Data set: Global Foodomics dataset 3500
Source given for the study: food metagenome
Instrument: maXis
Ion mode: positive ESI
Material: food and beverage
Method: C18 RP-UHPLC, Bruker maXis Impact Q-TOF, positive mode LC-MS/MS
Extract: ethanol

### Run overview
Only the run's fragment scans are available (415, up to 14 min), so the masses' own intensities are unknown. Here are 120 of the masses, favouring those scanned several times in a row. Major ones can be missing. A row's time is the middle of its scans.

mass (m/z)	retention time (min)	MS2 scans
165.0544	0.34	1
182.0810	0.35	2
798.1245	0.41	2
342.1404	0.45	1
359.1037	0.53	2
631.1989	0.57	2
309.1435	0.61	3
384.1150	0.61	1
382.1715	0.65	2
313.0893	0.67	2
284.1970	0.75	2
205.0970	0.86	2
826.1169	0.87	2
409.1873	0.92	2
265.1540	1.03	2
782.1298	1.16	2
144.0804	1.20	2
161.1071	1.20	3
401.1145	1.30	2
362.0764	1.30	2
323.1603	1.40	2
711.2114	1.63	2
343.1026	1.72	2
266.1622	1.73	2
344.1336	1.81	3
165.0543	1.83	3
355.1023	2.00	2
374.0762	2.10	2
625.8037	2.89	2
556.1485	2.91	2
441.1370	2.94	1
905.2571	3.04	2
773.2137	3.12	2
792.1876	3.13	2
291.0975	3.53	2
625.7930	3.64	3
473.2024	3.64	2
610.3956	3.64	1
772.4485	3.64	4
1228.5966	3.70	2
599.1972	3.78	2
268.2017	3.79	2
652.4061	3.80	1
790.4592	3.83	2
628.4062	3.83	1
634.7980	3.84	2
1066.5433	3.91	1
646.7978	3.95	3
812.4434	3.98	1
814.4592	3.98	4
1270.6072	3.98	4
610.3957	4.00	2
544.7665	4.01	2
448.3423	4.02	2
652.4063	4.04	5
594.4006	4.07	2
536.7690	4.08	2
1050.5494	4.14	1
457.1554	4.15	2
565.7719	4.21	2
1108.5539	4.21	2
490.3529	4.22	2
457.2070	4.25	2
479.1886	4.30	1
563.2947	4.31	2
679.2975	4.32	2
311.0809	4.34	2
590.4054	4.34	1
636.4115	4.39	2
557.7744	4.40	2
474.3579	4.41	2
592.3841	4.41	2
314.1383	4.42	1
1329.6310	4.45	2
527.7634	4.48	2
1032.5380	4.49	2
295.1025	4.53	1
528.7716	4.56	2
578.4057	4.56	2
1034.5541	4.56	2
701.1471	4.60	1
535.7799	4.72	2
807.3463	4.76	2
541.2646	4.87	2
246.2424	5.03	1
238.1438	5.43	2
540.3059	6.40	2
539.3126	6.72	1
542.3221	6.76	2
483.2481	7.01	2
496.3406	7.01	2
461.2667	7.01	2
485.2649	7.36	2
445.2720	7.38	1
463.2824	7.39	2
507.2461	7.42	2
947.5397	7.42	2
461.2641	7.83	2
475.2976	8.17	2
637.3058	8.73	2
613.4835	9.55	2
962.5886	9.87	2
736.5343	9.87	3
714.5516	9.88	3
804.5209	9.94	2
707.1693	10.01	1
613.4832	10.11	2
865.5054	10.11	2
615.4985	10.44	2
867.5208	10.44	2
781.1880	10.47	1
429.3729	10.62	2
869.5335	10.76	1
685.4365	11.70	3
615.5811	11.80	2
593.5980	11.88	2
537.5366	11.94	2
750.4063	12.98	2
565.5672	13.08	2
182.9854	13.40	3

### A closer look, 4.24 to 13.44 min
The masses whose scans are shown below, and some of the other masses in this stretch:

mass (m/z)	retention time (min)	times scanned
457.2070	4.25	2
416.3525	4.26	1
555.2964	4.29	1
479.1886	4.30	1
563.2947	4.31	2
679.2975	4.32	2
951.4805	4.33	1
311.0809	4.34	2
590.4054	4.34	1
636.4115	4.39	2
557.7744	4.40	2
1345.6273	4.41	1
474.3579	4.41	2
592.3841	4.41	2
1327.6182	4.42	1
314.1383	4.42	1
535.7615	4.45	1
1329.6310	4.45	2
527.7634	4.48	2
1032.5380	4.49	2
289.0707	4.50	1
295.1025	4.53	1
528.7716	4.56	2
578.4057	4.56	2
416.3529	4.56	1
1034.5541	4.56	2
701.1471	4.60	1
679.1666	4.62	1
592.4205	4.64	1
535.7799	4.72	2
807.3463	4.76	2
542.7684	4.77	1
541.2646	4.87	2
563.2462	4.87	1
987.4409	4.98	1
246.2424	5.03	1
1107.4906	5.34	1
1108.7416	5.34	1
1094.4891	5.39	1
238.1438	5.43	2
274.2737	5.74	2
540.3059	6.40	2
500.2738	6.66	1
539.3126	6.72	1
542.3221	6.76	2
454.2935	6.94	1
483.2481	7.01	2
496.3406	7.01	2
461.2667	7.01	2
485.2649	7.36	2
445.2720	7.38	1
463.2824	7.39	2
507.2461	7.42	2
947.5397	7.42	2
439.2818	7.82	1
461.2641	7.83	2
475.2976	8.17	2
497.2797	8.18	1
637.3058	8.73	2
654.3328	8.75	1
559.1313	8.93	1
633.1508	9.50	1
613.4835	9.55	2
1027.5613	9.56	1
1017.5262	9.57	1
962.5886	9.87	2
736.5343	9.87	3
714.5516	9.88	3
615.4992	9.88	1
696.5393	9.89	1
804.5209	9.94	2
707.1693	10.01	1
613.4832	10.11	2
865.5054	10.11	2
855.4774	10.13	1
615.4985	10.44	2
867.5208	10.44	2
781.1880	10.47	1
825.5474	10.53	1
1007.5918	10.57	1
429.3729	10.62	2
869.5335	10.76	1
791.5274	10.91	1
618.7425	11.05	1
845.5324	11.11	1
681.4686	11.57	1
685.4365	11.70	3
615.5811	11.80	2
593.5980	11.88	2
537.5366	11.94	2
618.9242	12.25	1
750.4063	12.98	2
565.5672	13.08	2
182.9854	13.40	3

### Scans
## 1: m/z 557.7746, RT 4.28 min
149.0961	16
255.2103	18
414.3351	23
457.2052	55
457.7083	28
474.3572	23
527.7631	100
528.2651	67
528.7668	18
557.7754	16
Mass differences fit CH2O to 527.7631. Fragments with one fitting formula: 149.0961 C10H13O+.

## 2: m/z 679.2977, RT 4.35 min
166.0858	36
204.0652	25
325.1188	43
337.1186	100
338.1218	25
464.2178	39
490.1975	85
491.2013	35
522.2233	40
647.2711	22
Tentatively Hv-NCC-1, COC(=O)C1C(=O)c2c([nH]c(Cc3[nH]c(C=O)c(C)c3CCO)c2C)C1c1[nH]c(CC2NC(=O)C(C(O)CO)=C2C)c(C)c1CCC(=O)O (C35H42N4O10, [M+H]+).
Possible structures for C35H42N4O10 [M+H]+ (probability): Hv-NCC-1, COC(=O)C1C(=O)c2c([nH]c(Cc3[nH]c(C=O)c(C)c3CCO)c2C)C1c1[nH]c(CC2NC(=O)C(C(O)CO)=C2C)c(C)c1CCC(=O)O (0.69); other (0.31)
Peaks: 647.2711 C34H39N4O9+ loss of CH4O; 522.2233 C28H32N3O7+; 490.1975 C27H28N3O6+; 464.2178 C26H30N3O5+; 337.1186 C19H17N2O4+; 325.1188 C18H17N2O4+; 204.0652 C11H10NO3+; 166.0858 C9H12NO2+

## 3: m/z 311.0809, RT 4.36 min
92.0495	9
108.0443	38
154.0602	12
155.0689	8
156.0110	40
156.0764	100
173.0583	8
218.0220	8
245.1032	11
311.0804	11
[M+H]+ of C12H14N4O4S, probably Sulfadimethoxine, COc1cc(NS(=O)(=O)c2ccc(N)cc2)nc(OC)n1.
Possible structures for C12H14N4O4S [M+H]+ (probability): Sulfadimethoxine, COc1cc(NS(=O)(=O)c2ccc(N)cc2)nc(OC)n1 (0.79); sulphamoprine, COc1cc(OC)nc(NS(=O)(=O)c2ccc(N)cc2)n1 (0.09); Sulfadoxine, COc1ncnc(NS(=O)(=O)c2ccc(N)cc2)c1OC (0.05); other (0.07)
Peaks: 311.0804 C12H15N4O4S+ precursor; 245.1032 C12H13N4O2+ loss of H2O2S; 218.0220 C6H8N3O4S+ loss of C6H7N; 156.0764 C6H10N3O2+; 156.0110 C6H6NO2S+; 154.0602 C6H8N3O2+; 108.0443 C6H6NO+; 92.0495 C6H6N+

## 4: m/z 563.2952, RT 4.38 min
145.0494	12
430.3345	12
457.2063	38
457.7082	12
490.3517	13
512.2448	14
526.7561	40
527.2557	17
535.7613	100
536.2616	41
No annotation.

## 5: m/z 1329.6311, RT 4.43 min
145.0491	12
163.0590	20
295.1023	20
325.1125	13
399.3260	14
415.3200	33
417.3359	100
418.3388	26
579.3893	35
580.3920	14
Ion formula probably C61H101O31+.
Peaks: 417.3359 C27H45O3+; 415.3200 C27H43O3+; 399.3260 C27H43O2+; 325.1125 C12H21O10+; 295.1023 C11H19O9+; 163.0590 C6H11O5+; 145.0491 C6H9O4+

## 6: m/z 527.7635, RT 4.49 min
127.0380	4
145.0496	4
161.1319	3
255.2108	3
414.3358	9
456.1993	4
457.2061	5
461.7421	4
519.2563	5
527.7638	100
Fragments with one fitting formula: 161.1319 C12H17+.

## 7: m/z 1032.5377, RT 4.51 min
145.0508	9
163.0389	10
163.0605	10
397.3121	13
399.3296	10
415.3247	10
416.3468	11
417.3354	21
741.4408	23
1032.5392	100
Tentatively Dehydrotomatine, CC1CCC2(NC1)OC1CC3C4CC=C5CC(OC6OC(CO)C(OC7OC(CO)C(O)C(OC8OCC(O)C(O)C8O)C7OC7OC(CO)C(O)C(O)C7O)C(O)C6O)CCC5(C)C4CCC3(C)C1C2C or a related isomer (C50H81NO21, [M+H]+).
Peaks: 1032.5392 C50H82NO21+ precursor; 741.4408 C39H65O13+; 417.3354 C27H45O3+; 163.0605 C6H11O5+; 163.0389 C9H7O3+

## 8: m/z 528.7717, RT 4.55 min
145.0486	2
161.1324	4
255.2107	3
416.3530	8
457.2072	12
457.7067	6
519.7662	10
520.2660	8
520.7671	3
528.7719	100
Fragments with one fitting formula: 161.1324 C12H17+.

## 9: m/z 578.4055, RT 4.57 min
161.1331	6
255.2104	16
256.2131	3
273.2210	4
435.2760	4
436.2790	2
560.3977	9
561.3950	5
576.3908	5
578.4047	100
Tentatively CC1CCC2(NC1)OC1CC3C4CCC5CC(OC6OC(CO)C(O)C(O)C6O)CCC5(C)C4CCC3(C)C1C2C or a related isomer (C33H55NO7, [M+H]+). This scan alone may not settle the call.
Peaks: 578.4047 C33H56NO7+ precursor; 436.2790 C25H40O6+•; 273.2210 C19H29O+; 255.2104 C19H27+; 161.1331 C12H17+

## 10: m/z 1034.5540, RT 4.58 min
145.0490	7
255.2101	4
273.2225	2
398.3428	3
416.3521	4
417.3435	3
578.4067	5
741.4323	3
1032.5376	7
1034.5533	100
Composition C50H84NO21+; not identified further. Class: Steroids and steroid derivatives.
Peaks: 1034.5533 C50H84NO21+ precursor; 578.4067 C33H56NO7+; 416.3521 C27H46NO2+; 398.3428 C27H44NO+; 255.2101 C19H27+; 145.0490 C6H9O4+

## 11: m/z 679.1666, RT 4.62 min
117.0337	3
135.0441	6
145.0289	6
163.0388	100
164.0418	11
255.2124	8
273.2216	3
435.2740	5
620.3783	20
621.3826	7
Likely 3,4,5-tricaffeoylquinic acid, O=C(C=Cc1ccc(O)c(O)c1)OC1CC(O)(C(=O)O)CC(OC(=O)C=Cc2ccc(O)c(O)c2)C1OC(=O)C=Cc1ccc(O)c(O)c1 or a close isomer (C34H30O15, [M+H]+). This ion alone may not settle the call.
Peaks: 163.0388 C9H7O3+; 145.0289 C9H5O2+; 135.0441 C8H7O2+

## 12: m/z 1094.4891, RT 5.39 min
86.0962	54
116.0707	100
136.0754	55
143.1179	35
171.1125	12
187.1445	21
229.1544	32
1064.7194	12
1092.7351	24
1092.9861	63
Fragments with one fitting formula: 171.1125 C8H15N2O2+, 143.1179 C7H15N2O+, 136.0754 C8H10NO+, 116.0707 C5H10NO2+, 86.0962 C5H12N+. Possible markers: 136.0754 (tyrosine immonium), 86.0962 (leucine or isoleucine immonium).

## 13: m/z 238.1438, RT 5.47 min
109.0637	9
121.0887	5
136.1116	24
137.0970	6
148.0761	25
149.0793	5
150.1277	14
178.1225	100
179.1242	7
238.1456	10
Likely formula C13H19NO3 ([M+H]+, ion C13H20NO3+).
Peaks: 238.1456 C13H20NO3+ precursor; 178.1225 C11H16NO+ loss of C2H4O2; 150.1277 C10H16N+ loss of C3H4O3; 148.0761 C9H10NO+ loss of C4H10O2; 136.1116 C9H14N+; 109.0637 C7H9O+

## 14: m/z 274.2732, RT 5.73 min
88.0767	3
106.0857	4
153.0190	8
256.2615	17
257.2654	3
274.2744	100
Composition C16H36NO2+; not identified further.

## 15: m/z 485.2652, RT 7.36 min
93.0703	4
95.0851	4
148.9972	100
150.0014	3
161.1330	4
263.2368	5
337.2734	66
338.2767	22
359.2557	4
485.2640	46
Tentatively CCCCCC=CCC=CCCCCCCCC(=O)OCC(O)COP(=O)(O)OCC or a related isomer (C23H43O7P, [M+Na]+).
Possible structures for C23H43O7P [M+Na]+ (probability): CCCCCC=CCC=CCCCCCCCC(=O)OCC(O)COP(=O)(O)OCC (0.35); CCCCCC=CCC=CCCCCCCCC(=O)OCC(O)COP(=O)(OC)OC (in silico) (0.07); other (0.58)
Peaks: 485.2640 C23H43NaO7P+ precursor; 359.2557 C21H36NaO3+; 337.2734 C21H37O3+; 263.2368 C18H31O+; 161.1330 C12H17+; 148.9972 C2H7NaO4P+

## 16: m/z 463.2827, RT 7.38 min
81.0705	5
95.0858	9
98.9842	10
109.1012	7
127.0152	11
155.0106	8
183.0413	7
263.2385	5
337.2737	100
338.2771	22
Appears at about the same time as scan 15, and the two masses fit one molecule, C23H43O7P, as [M+Na]+ there and [M+H]+ here. Tentatively CCCCCC=CCC=CCCCCCCCC(=O)OCC(O)COP(=O)(O)OCC or a related isomer (C23H43O7P, [M+H]+).
Possible structures for C23H43O7P [M+H]+ (probability): CCCCCC=CCC=CCCCCCCCC(=O)OCC(O)COP(=O)(O)OCC (0.41); CCCCCC=CCC=CCCCCCCCC(=O)OC(CO)COP(=O)(O)OCC (in silico) (0.05); other (0.54)
Peaks: 337.2737 C21H37O3+; 183.0413 C5H12O5P+; 155.0106 C3H8O5P+; 127.0152 C2H8O4P+; 109.1012 C8H13+; 98.9842 H4O4P+; 95.0858 C7H11+; 81.0705 C6H9+

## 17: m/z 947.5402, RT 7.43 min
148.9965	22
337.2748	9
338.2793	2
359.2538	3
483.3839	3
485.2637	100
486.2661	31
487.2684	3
Comes out with scan 15, and together they fit one molecule, C23H43O7P, as [M+Na]+ there and [2M+Na]+ here. So this ion is probably C46H86NaO14P2+.
Peaks: 337.2748 C21H37O3+; 148.9965 C2H7NaO4P+

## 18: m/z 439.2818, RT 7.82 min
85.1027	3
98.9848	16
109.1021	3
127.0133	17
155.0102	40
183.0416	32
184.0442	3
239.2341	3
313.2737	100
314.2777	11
Tentatively CCCCCCCCCCCCCCCC(=O)OCC(O)COP(=O)(O)OCC or a related isomer (C21H43O7P, [M+H]+).
Peaks: 313.2737 C19H37O3+; 183.0416 C5H12O5P+; 155.0102 C3H8O5P+; 98.9848 H4O4P+

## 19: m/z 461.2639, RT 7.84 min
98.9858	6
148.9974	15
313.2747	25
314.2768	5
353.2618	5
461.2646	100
Appears at about the same time as scan 18, and together they fit one molecule, C21H43O7P, as [M+H]+ there and [M+Na]+ here. Tentatively CCCCCCCCCCCCCCCC(=O)OCC(O)COP(=O)(O)OCC or a related isomer (C21H43O7P, [M+Na]+).
Peaks: 461.2646 C21H43NaO7P+ precursor; 313.2747 C19H37O3+; 148.9974 C2H7NaO4P+

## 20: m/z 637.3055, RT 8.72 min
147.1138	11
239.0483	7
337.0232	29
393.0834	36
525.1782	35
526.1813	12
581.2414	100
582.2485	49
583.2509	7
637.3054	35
Ion formula probably C33H51O8P2+.
Possible structures for C33H50O8P2 [M+H]+ (probability): CC(C)(C)c1ccc(OP2(=O)OCC3(CO2)COP(=O)(Oc2ccc(C(C)(C)C)cc2C(C)(C)C)OC3)c(C(C)(C)C)c1 (0.47); other (0.53)
Peaks: 637.3054 C33H51O8P2+ precursor; 582.2485 C29H44O8P2+•; 581.2414 C29H43O8P2+ loss of C4H8; 525.1782 C25H35O8P2+; 337.0232 C11H15O8P2+

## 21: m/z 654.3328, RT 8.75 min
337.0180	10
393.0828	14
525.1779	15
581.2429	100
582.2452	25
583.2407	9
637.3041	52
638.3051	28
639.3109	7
Ion formula probably C33H54NO8P2+. This spectrum alone may not be enough to confirm it.
Possible structures for C33H50O8P2 [M+NH4]+ (probability): CC(C)(C)c1ccc(OP2(=O)OCC3(CO2)COP(=O)(Oc2ccc(C(C)(C)C)cc2C(C)(C)C)OC3)c(C(C)(C)C)c1 (0.30); other (0.70)
Peaks: 637.3041 C33H51O8P2+ loss of NH3; 581.2429 C29H43O8P2+ loss of C4H11N; 525.1779 C25H35O8P2+

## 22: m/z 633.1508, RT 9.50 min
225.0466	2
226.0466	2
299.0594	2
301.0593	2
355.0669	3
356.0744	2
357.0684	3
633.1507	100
Reads as siloxane background ion.

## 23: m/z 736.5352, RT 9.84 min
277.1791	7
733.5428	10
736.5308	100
Ion formula probably C40H75NNaO9+. This scan alone may not settle the call.

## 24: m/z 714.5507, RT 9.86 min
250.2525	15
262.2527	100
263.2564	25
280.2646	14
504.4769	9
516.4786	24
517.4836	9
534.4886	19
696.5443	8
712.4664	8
A weak lead: HexCer 34:2;O3, C40H75NO9, [M+H]+.
Peaks: 534.4886 C34H64NO3+; 516.4786 C34H62NO2+; 504.4769 C33H62NO2+; 262.2527 C18H32N+; 250.2525 C17H32N+

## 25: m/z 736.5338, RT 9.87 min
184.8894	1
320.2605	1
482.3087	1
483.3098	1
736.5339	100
Comes out with scan 24, and the two masses fit one molecule, C40H75NO9, as [M+H]+ there and [M+Na]+ here. The ion is then C40H75NNaO9+.

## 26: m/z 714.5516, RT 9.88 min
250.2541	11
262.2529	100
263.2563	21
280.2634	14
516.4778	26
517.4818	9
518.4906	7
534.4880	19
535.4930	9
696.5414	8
A weak lead: HexCer 34:2;O3, C40H75NO9, [M+H]+.
Peaks: 696.5414 C40H74NO8+ loss of H2O; 534.4880 C34H64NO3+; 518.4906 C34H64NO2+; 516.4778 C34H62NO2+; 280.2634 C18H34NO+; 262.2529 C18H32N+

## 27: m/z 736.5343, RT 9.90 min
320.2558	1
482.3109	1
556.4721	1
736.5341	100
Appears at about the same time as scan 24, and the two masses fit one molecule, C40H75NO9, as [M+H]+ there and [M+Na]+ here. That would make the ion C40H75NNaO9+.
Peaks: 736.5341 C40H75NNaO9+ precursor; 482.3109 C26H44NO7+; 320.2558 C18H35NNaO2+

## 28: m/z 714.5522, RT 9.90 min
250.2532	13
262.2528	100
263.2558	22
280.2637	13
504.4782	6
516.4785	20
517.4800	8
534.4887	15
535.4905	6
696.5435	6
A weak lead: HexCer 34:2;O3, C40H75NO9, [M+H]+.
Peaks: 534.4887 C34H64NO3+; 516.4785 C34H62NO2+; 504.4782 C33H62NO2+; 280.2637 C18H34NO+; 262.2528 C18H32N+; 250.2532 C17H32N+

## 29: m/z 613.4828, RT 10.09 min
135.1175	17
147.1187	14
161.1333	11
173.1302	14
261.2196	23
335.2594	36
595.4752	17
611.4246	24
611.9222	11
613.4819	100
Composition C39H65O5+; not identified further. This scan alone may not settle the call.

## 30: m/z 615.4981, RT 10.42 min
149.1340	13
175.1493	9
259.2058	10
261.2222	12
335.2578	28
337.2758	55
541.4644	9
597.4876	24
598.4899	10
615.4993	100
Composition C39H67O5+; not identified further. This scan alone may not settle the call.

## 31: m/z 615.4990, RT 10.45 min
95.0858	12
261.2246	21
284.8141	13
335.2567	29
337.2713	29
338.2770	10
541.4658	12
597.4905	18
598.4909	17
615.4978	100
Composition C39H67O5+; not identified further. This scan alone may not settle the call.

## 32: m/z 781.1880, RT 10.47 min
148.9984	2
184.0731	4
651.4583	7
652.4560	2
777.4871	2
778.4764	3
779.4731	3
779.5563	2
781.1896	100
Reads as siloxane background ion. This scan alone may not settle the call.

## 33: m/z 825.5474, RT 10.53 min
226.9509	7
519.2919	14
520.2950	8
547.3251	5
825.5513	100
Ion formula probably C45H79NO10P+. The selected precursor is its M+1 isotope peak.

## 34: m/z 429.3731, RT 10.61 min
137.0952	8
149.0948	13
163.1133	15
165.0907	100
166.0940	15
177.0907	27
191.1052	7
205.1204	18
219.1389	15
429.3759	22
Composition C29H49O2+; not identified further. This scan alone may not settle the call.
Peaks: 429.3759 C29H49O2+ precursor; 177.0907 C11H13O2+; 165.0907 C10H13O2+; 149.0948 C10H13O+; 137.0952 C9H13O+

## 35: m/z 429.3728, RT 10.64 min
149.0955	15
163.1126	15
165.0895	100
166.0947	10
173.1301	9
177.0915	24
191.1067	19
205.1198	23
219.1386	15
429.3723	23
Composition C29H49O2+; not identified further. This scan alone may not settle the call.

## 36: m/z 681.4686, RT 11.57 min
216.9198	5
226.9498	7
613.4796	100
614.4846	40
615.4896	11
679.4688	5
Ranked ion formulas (unconfirmed): C46H65O2S+ 0.10.

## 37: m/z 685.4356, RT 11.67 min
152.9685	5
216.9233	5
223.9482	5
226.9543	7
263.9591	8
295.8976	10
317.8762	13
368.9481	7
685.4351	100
Composition C42H63NaO4P+; not identified further. This ion alone may not settle the call.

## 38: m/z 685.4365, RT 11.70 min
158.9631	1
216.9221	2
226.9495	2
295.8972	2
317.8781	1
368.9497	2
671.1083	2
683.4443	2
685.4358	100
Composition C42H63NaO4P+; not identified further. This ion alone may not settle the call.

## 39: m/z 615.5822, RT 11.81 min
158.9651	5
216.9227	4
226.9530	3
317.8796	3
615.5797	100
Composition C38H76N2NaO2+; not identified further. This ion alone may not settle the call.

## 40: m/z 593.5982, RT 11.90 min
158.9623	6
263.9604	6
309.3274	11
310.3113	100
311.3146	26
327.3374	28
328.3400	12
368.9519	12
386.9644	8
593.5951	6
Likely CCCCCCCCCCCCCCCCCC(=O)NCCNC(=O)CCCCCCCCCCCCCCCCC or a close isomer (C38H76N2O2, [M+H]+).
Peaks: 593.5951 C38H77N2O2+ precursor; 327.3374 C20H43N2O+; 310.3113 C20H40NO+; 309.3274 C20H41N2+

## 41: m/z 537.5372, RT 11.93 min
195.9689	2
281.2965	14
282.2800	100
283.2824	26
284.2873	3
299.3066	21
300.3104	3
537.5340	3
Tentatively N-[2-(hexadecanoylamino)ethyl]hexadecanamide, CCCCCCCCCCCCCCCC(=O)NCCNC(=O)CCCCCCCCCCCCCCC or a related isomer (C34H68N2O2, [M+H]+). This scan alone may not settle the call.
Peaks: 537.5340 C34H69N2O2+ precursor; 299.3066 C18H39N2O+; 282.2800 C18H36NO+

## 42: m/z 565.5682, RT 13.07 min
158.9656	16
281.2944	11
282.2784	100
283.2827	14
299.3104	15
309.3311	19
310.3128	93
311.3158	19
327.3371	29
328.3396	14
Composition C36H73N2O2+; not identified further. This scan alone may not settle the call.

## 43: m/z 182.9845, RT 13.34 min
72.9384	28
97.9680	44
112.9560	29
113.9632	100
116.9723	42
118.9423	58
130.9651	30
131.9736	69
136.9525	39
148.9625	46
Reads as inorganic or metal-containing ion.

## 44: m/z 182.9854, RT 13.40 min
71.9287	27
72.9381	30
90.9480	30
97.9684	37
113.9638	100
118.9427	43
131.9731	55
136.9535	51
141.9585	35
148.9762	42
Reads as inorganic or metal-containing ion.

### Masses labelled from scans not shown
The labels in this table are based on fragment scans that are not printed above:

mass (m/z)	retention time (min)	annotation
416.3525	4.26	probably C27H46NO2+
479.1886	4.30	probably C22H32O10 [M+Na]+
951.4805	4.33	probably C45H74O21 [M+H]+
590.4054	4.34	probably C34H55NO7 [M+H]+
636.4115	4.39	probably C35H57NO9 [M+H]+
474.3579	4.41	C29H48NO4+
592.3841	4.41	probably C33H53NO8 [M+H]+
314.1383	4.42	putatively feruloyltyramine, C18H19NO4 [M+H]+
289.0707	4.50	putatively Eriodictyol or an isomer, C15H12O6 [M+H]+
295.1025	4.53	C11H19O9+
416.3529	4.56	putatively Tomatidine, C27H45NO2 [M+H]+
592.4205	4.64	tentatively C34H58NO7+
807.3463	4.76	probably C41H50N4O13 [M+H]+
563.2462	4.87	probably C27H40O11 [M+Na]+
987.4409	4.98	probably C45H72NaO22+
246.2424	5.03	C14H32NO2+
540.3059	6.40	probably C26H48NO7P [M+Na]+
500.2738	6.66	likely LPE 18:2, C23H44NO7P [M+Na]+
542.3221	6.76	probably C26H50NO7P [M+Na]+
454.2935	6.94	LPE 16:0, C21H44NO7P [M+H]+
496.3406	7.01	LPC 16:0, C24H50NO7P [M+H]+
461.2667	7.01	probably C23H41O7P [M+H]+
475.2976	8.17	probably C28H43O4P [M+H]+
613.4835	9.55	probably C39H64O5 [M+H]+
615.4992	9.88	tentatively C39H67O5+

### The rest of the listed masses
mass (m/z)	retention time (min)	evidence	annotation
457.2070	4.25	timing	probably [M+H]+ of the molecule that gives 479.1886 (C22H32O10)
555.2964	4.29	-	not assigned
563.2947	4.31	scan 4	not assigned
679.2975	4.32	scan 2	tentatively Hv-NCC-1, C35H42N4O10 [M+H]+
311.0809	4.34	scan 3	likely Sulfadimethoxine, C12H14N4O4S [M+H]+, often an added standard
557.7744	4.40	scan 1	not assigned
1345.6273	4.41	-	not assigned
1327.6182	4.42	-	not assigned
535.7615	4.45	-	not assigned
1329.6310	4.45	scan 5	tentatively C61H101O31+
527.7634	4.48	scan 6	not assigned
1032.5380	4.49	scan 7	tentatively Dehydrotomatine or an isomer, C50H81NO21 [M+H]+
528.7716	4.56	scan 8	not assigned
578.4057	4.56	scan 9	tentatively CC1CCC2(NC1)OC1CC3C4CCC5CC(OC6OC(CO)C(O)C(O)C6O)CCC5(C)C4CCC3(C)C1C2C or an isomer, C33H55NO7 [M+H]+
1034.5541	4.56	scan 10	C50H84NO21+
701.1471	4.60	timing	probably [M+Na]+ of the molecule that gives 679.1666 (likely 3,4,5-tricaffeoylquinic acid or an isomer)
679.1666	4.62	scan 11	likely 3,4,5-tricaffeoylquinic acid or an isomer, C34H30O15 [M+H]+
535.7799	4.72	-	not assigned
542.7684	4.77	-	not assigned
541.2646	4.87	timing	probably [M+H]+ of the molecule that gives 563.2462 (C27H40O11)
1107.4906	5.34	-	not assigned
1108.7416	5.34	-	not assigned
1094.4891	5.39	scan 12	not assigned
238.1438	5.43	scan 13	probably C13H19NO3 [M+H]+
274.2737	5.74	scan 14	probably C16H36NO2+
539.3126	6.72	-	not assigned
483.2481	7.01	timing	probably [M+Na]+ of the molecule that gives 461.2667 (C23H41O7P)
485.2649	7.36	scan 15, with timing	probably [M+Na]+ of the molecule that gives 463.2824 (tentatively CCCCCC=CCC=CCCCCCCCC(=O)OCC(O)COP(=O)(O)OCC or an isomer)
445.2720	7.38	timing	probably [M+H-H2O]+ of the molecule that gives 463.2824 (tentatively CCCCCC=CCC=CCCCCCCCC(=O)OCC(O)COP(=O)(O)OCC or an isomer)
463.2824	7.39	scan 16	tentatively CCCCCC=CCC=CCCCCCCCC(=O)OCC(O)COP(=O)(O)OCC or an isomer, C23H43O7P [M+H]+
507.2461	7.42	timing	probably [M+2Na-H]+ of the molecule that gives 463.2824 (tentatively CCCCCC=CCC=CCCCCCCCC(=O)OCC(O)COP(=O)(O)OCC or an isomer)
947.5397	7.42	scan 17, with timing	probably [2M+Na]+ of the molecule that gives 463.2824 (tentatively CCCCCC=CCC=CCCCCCCCC(=O)OCC(O)COP(=O)(O)OCC or an isomer)
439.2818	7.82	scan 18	tentatively CCCCCCCCCCCCCCCC(=O)OCC(O)COP(=O)(O)OCC or an isomer, C21H43O7P [M+H]+
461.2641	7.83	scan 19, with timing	probably [M+Na]+ of the molecule that gives 439.2818 (tentatively CCCCCCCCCCCCCCCC(=O)OCC(O)COP(=O)(O)OCC or an isomer)
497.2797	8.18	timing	probably [M+Na]+ of the molecule that gives 475.2976 (C28H43O4P)
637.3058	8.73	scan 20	tentatively C33H51O8P2+
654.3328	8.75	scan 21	tentatively C33H54NO8P2+
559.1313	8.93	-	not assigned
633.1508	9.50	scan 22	probably a siloxane background ion
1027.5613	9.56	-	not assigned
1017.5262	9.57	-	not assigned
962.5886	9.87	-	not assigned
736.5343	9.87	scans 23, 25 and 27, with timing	probably [M+Na]+ of the molecule that gives 714.5516 (tentatively HexCer 34:2;O3)
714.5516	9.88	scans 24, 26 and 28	tentatively HexCer 34:2;O3, C40H75NO9 [M+H]+
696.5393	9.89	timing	probably [M+H-H2O]+ of the molecule that gives 714.5516 (tentatively HexCer 34:2;O3)
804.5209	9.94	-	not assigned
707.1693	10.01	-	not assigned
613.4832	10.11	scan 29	probably C39H65O5+
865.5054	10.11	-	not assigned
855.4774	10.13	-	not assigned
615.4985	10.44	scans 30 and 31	probably C39H67O5+
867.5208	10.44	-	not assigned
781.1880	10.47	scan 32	probably a siloxane background ion
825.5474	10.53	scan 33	perhaps an isotope peak of C45H79NO10P+
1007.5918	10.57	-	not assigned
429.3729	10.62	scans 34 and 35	probably C29H49O2+
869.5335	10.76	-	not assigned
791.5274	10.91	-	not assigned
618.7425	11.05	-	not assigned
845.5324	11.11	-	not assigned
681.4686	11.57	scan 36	not assigned
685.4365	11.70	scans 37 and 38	probably C42H63NaO4P+
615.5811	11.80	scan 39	probably C38H76N2NaO2+
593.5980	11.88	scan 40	likely CCCCCCCCCCCCCCCCCC(=O)NCCNC(=O)CCCCCCCCCCCCCCCCC or an isomer, C38H76N2O2 [M+H]+, usually a lab contaminant
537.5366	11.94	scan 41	tentatively N-[2-(hexadecanoylamino)ethyl]hexadecanamide or an isomer, C34H68N2O2 [M+H]+, usually a lab contaminant
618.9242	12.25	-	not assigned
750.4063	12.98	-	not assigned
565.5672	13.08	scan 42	probably C36H73N2O2+
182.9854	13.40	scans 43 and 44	probably an inorganic or metal-containing ion

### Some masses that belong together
- At 4.30 min, 2 masses probably come from one molecule, C22H32O10: 479.1886 [M+Na]+ and 457.2070 [M+H]+.
- At 4.62 min, 2 masses probably come from one molecule, likely 3,4,5-tricaffeoylquinic acid or an isomer (C34H30O15): 679.1666 [M+H]+ and 701.1471 [M+Na]+.
- At 4.87 min, 2 masses probably come from one molecule, C27H40O11: 563.2462 [M+Na]+ and 541.2646 [M+H]+.
- At 7.01 min, 2 masses probably come from one molecule, C23H41O7P: 461.2667 [M+H]+ and 483.2481 [M+Na]+.
- At 7.39 min, 5 masses probably come from one molecule, tentatively CCCCCC=CCC=CCCCCCCCC(=O)OCC(O)COP(=O)(O)OCC or an isomer (C23H43O7P): 463.2824 [M+H]+, 485.2649 [M+Na]+, 445.2720 [M+H-H2O]+, 507.2461 [M+2Na-H]+ and 947.5397 [2M+Na]+.
- At 7.82 min, 2 masses probably come from one molecule, tentatively CCCCCCCCCCCCCCCC(=O)OCC(O)COP(=O)(O)OCC or an isomer (C21H43O7P): 439.2818 [M+H]+ and 461.2641 [M+Na]+.
- At 8.17 min, 2 masses probably come from one molecule, C28H43O4P: 475.2976 [M+H]+ and 497.2797 [M+Na]+.
- At 9.88 min, 3 masses probably come from one molecule, tentatively HexCer 34:2;O3 (C40H75NO9): 714.5516 [M+H]+, 736.5343 [M+Na]+ and 696.5393 [M+H-H2O]+.